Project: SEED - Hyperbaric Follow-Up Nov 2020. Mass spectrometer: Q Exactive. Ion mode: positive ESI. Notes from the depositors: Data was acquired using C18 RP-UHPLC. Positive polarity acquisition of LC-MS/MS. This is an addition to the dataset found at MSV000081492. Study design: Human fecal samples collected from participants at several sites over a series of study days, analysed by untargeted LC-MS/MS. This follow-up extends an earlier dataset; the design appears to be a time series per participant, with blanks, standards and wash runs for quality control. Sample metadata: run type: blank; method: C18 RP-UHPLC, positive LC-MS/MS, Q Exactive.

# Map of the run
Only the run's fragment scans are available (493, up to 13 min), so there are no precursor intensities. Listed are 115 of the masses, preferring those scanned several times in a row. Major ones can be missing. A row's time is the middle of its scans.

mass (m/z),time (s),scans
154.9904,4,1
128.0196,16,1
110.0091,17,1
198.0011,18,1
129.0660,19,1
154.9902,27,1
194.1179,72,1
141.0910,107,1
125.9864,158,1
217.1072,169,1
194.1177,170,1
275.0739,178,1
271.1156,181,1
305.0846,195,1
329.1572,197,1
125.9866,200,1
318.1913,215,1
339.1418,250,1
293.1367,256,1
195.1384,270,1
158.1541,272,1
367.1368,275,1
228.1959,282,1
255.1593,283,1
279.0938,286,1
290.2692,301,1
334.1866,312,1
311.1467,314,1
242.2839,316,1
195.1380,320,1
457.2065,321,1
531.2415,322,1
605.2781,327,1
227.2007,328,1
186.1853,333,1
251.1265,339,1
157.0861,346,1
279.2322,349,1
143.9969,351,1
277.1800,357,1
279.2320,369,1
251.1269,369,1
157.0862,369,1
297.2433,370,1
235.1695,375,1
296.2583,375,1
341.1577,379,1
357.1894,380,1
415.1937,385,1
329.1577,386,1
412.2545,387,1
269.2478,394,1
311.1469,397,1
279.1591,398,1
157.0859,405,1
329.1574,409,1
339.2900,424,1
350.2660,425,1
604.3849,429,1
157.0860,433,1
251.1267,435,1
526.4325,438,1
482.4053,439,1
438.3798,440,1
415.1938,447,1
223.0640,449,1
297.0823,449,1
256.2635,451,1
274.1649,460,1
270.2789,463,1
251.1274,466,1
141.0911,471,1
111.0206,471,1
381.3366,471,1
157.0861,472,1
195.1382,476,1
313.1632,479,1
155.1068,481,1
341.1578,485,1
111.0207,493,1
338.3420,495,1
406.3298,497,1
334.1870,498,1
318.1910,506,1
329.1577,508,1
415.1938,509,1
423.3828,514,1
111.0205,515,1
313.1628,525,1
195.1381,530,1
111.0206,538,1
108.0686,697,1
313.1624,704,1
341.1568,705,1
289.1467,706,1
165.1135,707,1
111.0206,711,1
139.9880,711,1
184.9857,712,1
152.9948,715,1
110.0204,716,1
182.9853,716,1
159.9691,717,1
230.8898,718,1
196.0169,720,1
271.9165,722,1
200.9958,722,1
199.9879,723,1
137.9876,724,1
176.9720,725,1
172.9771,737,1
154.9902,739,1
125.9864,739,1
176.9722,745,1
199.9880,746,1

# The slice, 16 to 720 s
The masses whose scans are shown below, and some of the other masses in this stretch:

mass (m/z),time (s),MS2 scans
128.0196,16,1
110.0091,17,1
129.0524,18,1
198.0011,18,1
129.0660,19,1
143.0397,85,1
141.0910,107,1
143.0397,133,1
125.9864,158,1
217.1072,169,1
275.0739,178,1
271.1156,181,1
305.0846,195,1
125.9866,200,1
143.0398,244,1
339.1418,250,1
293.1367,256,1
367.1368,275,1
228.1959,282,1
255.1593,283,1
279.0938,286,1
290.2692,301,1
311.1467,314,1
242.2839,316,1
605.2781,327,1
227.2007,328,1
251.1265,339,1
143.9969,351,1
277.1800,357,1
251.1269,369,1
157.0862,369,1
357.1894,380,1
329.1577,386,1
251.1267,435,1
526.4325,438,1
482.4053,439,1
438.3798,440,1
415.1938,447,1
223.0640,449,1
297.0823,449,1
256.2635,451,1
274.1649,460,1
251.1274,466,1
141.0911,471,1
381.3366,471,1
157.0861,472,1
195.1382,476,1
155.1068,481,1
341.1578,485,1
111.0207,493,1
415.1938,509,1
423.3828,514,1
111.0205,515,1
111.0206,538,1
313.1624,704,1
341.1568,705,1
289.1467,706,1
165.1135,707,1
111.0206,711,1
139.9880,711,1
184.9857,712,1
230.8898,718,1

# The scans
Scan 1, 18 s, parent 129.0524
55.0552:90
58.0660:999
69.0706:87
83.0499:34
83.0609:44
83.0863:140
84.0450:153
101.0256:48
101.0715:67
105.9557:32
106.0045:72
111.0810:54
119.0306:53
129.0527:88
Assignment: Tentative composition C4H10NaO3+. The call may need more than this one scan. Some main peaks are unassigned, so the spectrum may be mixed.

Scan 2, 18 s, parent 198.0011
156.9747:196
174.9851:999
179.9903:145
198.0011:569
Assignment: Likely inorganic or metal-containing ion. Confidence 0.80.

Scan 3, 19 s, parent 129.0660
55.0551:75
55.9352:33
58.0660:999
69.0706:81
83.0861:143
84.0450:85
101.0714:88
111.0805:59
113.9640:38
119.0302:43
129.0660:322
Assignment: C5H9N2O2+; most likely C5H8N2O2 as [M+H]+. No structure assigned. Confidence 0.93.
Peak assignments:
- 129.0660 precursor
- 101.0714 C4H9N2O+
- 84.0450 C4H6NO+
- 58.0660 C3H8N+
- 55.0551 C4H7+
Possible structures for C5H8N2O2 [M+H]+ (probability):
- 5,5-Dimethylhydantoin, CC1(C)NC(=O)NC1=O 39%
- none of these 61%

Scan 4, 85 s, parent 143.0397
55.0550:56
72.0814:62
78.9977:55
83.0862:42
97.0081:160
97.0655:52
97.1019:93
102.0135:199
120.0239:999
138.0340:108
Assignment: Small ions: 97.0655 C6H9O+.

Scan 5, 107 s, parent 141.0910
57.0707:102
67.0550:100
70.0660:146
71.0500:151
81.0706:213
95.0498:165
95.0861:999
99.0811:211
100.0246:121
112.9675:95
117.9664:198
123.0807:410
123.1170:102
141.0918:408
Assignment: Losses from the precursor: C2H2O to 99.0811, CH2O2 to 95.0861, C2H6O to 95.0498, C2H4O2 to 81.0706. Small ions: 99.0811 C6H11O+, 95.0861 C7H11+, 95.0498 C6H7O+.

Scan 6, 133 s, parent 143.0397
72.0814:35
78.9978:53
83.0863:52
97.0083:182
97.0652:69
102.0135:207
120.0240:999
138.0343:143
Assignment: Small ions: 97.0652 C6H9O+.

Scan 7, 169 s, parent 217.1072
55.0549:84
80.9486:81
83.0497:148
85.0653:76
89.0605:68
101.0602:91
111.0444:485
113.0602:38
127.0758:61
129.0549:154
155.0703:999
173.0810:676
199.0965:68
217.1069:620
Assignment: [M+H]+ of C10H16O5; a weak lead is Lactone G (AA-DEG), O=C1CCCCC(=O)OCCOCCO1 or something close to it. Confidence 0.61.
Peak assignments:
- 217.1069 precursor
- 199.0965 C10H15O4+
- 173.0810 C8H13O4+
- 155.0703 C8H11O3+
- 129.0549 C6H9O3+
- 127.0758 C7H11O2+
- 111.0444 C6H7O2+
- 101.0602 C5H9O2+
- 89.0605 C4H9O2+
- 85.0653 C5H9O+
- 83.0497 C5H7O+
- 55.0549 C4H7+
Possible structures for C10H16O5 [M+H]+ (probability):
- Lactone G (AA-DEG), O=C1CCCCC(=O)OCCOCCO1 31%
- none of these 69%

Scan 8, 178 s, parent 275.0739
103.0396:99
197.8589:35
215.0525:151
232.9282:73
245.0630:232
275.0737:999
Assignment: Tentative composition C9H16NaO8+. Confidence 0.62.
Peak assignments:
- 275.0737 precursor
- 245.0630 C8H14NaO7+
- 215.0525 C7H12NaO6+
- 103.0396 C4H7O3+
Possible structures for C9H16O8 [M+Na]+ (probability):
- acetyloxymethoxymethoxymethoxymethoxymethyl acetate, CC(=O)OCOCOCOCOCOC(C)=O 28%
- none of these 72%

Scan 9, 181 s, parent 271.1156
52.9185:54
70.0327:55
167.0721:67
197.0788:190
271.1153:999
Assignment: Tentative composition C11H20NaO6+. Confidence 0.72.
Peak assignments:
- 271.1153 precursor
- 197.0788 C8H14NaO4+

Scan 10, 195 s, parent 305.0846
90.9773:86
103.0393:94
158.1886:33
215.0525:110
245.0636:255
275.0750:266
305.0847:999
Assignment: Tentative composition C10H18NaO9+. Confidence 0.62.
Peak assignments:
- 305.0847 precursor
- 275.0750 C9H16NaO8+
- 245.0636 C8H14NaO7+
- 215.0525 C7H12NaO6+
- 103.0393 C4H7O3+

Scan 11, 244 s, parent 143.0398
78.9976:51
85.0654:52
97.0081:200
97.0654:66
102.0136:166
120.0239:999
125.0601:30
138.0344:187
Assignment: Small ions: 97.0654 C6H9O+.

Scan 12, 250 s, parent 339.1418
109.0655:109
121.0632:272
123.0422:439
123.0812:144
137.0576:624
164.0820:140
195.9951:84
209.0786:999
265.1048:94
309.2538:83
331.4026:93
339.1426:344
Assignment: C15H24NaO7+; most likely C15H24O7 as [M+Na]+. No structure assigned. Confidence 0.92.
Peak assignments:
- 339.1426 precursor
- 265.1048 C12H18NaO5+
- 209.0786 C9H14NaO4+
- 137.0576 C6H10NaO2+
- 123.0422 C5H8NaO2+
- 121.0632 C6H10NaO+
- 109.0655 C7H9O+

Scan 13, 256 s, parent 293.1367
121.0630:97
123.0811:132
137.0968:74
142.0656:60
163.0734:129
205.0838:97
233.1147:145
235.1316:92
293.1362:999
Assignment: Tentative composition C14H22NaO5+. This scan alone may not settle the call. Confidence 0.80.
Peak assignments:
- 293.1362 precursor
- 235.1316 C12H20NaO3+
- 233.1147 C12H18NaO3+
- 205.0838 C10H14NaO3+
- 163.0734 C8H12NaO2+
- 137.0968 C9H13O+
- 121.0630 C6H10NaO+

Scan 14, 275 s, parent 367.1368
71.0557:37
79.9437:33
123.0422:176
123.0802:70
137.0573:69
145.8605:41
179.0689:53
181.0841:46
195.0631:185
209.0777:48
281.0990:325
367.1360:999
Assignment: Composition C16H24NaO8+; not identified further. Confidence 0.99.
Peak assignments:
- 367.1360 precursor
- 195.0631 C8H12NaO4+
- 181.0841 C8H14NaO3+
- 179.0689 C8H12NaO3+
- 137.0573 C6H10NaO2+
- 123.0422 C5H8NaO2+

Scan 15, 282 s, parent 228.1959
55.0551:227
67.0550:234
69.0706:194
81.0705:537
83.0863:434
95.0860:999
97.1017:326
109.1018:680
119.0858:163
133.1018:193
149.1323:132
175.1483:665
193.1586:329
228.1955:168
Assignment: Composition C13H26NO2+; not identified further. Confidence 1.00. Likely class: Fatty Acyls.
Peak assignments:
- 228.1955 precursor
- 193.1586 C13H21O+
- 175.1483 C13H19+
- 149.1323 C11H17+
- 133.1018 C10H13+
- 119.0858 C9H11+
- 109.1018 C8H13+
- 97.1017 C7H13+
- 95.0860 C7H11+
- 83.0863 C6H11+
- 81.0705 C6H9+
- 69.0706 C5H9+
- 67.0550 C5H7+
- 55.0551 C4H7+

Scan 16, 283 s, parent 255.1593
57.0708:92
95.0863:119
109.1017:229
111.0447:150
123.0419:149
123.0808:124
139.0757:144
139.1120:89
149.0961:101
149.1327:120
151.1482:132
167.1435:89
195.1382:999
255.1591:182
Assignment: C14H23O4+; most likely C14H22O4 as [M+H]+. No structure assigned. Confidence 0.86.
Peak assignments:
- 255.1591 precursor
- 195.1382 C12H19O2+
- 167.1435 C11H19O+
- 151.1482 C11H19+
- 149.1327 C11H17+
- 149.0961 C10H13O+
- 139.1120 C9H15O+
- 139.0757 C8H11O2+
- 111.0447 C6H7O2+
- 109.1017 C8H13+
- 95.0863 C7H11+
- 57.0708 C4H9+

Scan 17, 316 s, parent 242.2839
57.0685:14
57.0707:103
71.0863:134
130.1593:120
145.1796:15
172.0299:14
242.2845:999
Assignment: Composition C16H36N+; not identified further. Confidence 1.00. Likely class: Organonitrogen compounds.
Peak assignments:
- 242.2845 precursor
- 130.1593 C8H20N+
- 71.0863 C5H11+
- 57.0707 C4H9+

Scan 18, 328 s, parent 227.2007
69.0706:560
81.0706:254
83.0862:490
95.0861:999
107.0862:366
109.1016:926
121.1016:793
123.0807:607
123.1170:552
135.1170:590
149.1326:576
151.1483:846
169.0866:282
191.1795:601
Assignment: C14H27O2+; most likely C14H26O2 as [M+H]+. No structure assigned. Confidence 0.94.
Peak assignments:
- 191.1795 C14H23+
- 151.1483 C11H19+
- 149.1326 C11H17+
- 123.1170 C9H15+
- 121.1016 C9H13+
- 109.1016 C8H13+
- 107.0862 C8H11+
- 95.0861 C7H11+
- 83.0862 C6H11+
- 81.0706 C6H9+
- 69.0706 C5H9+

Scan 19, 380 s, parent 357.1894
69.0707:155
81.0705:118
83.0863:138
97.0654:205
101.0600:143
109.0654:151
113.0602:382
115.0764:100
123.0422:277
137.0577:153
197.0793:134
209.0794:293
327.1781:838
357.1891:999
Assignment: Small ions: 113.0602 C6H9O2+, 109.0654 C7H9O+, 101.0600 C5H9O2+, 97.0654 C6H9O+, 83.0863 C6H11+, 81.0705 C6H9+.

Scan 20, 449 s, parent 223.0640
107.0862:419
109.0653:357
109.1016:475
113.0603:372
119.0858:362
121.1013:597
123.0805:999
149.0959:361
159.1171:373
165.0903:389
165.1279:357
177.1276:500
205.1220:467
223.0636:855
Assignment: Small ions: 119.0858 C9H11+, 113.0603 C6H9O2+, 109.0653 C7H9O+, 107.0862 C8H11+.

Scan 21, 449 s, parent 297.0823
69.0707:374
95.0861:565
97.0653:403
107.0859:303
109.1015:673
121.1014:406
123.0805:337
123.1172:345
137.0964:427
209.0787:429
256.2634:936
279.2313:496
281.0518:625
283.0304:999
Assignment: Small ions: 97.0653 C6H9O+, 95.0861 C7H11+.

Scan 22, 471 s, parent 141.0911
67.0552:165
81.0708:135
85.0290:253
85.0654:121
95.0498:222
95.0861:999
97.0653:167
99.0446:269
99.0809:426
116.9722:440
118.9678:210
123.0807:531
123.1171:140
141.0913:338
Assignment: C8H13O2+; most likely C8H12O2 as [M+H]+. No structure assigned. Confidence 0.84.
Peak assignments:
- 141.0913 precursor
- 99.0809 C6H11O+
- 99.0446 C5H7O2+
- 97.0653 C6H9O+
- 95.0861 C7H11+
- 95.0498 C6H7O+
- 85.0654 C5H9O+
- 85.0290 C4H5O2+
- 81.0708 C6H9+
- 67.0552 C5H7+

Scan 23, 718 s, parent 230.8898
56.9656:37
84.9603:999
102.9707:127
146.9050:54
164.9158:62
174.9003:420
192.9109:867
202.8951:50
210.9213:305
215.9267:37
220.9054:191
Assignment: Likely inorganic or metal-containing ion. Confidence 0.80.

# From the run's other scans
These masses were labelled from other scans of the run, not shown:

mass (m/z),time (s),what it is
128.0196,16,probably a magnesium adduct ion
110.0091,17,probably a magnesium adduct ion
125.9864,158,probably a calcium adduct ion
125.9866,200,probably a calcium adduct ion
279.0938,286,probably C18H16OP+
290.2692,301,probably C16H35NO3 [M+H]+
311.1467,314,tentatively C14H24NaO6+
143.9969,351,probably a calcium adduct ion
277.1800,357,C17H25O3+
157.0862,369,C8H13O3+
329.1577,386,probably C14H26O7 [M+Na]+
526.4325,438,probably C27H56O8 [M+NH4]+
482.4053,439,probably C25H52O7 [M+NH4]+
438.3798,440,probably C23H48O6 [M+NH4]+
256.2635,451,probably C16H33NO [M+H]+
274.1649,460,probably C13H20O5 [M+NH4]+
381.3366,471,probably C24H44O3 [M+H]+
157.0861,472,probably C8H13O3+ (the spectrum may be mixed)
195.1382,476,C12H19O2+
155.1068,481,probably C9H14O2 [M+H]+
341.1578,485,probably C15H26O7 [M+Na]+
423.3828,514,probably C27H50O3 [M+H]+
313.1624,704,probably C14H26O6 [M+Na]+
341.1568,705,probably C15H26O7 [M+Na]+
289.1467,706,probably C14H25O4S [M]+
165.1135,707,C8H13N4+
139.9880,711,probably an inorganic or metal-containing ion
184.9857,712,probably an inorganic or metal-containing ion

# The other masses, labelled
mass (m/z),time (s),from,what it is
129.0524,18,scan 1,tentatively C4H10NaO3+ (the spectrum may be mixed)
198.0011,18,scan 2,probably an inorganic or metal-containing ion
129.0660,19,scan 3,probably C5H8N2O2 [M+H]+
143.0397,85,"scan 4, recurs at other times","not assigned (perhaps background, or a peak's tail)"
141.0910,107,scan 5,not assigned
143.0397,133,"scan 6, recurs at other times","not assigned (perhaps background, or a peak's tail)"
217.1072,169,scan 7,"tentatively Lactone G (AA-DEG) or an isomer, C10H16O5 [M+H]+, usually a lab contaminant"
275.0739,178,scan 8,tentatively C9H16NaO8+
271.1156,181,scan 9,tentatively C11H20NaO6+
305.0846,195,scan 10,tentatively C10H18NaO9+
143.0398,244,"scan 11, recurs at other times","not assigned (perhaps background, or a peak's tail)"
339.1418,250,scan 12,probably C15H24O7 [M+Na]+
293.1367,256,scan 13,tentatively C14H22NaO5+
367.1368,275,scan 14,C16H24NaO8+
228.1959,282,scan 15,C13H26NO2+
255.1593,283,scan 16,probably C14H22O4 [M+H]+
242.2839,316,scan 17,C16H36N+
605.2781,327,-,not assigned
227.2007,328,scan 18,probably C14H26O2 [M+H]+
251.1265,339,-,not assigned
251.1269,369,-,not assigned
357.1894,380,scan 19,not assigned
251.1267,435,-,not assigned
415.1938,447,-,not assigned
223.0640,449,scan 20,not assigned
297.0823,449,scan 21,not assigned
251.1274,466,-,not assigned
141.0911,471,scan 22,probably C8H12O2 [M+H]+
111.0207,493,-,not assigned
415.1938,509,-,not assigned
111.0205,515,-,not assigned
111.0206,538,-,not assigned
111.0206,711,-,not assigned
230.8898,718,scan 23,probably an inorganic or metal-containing ion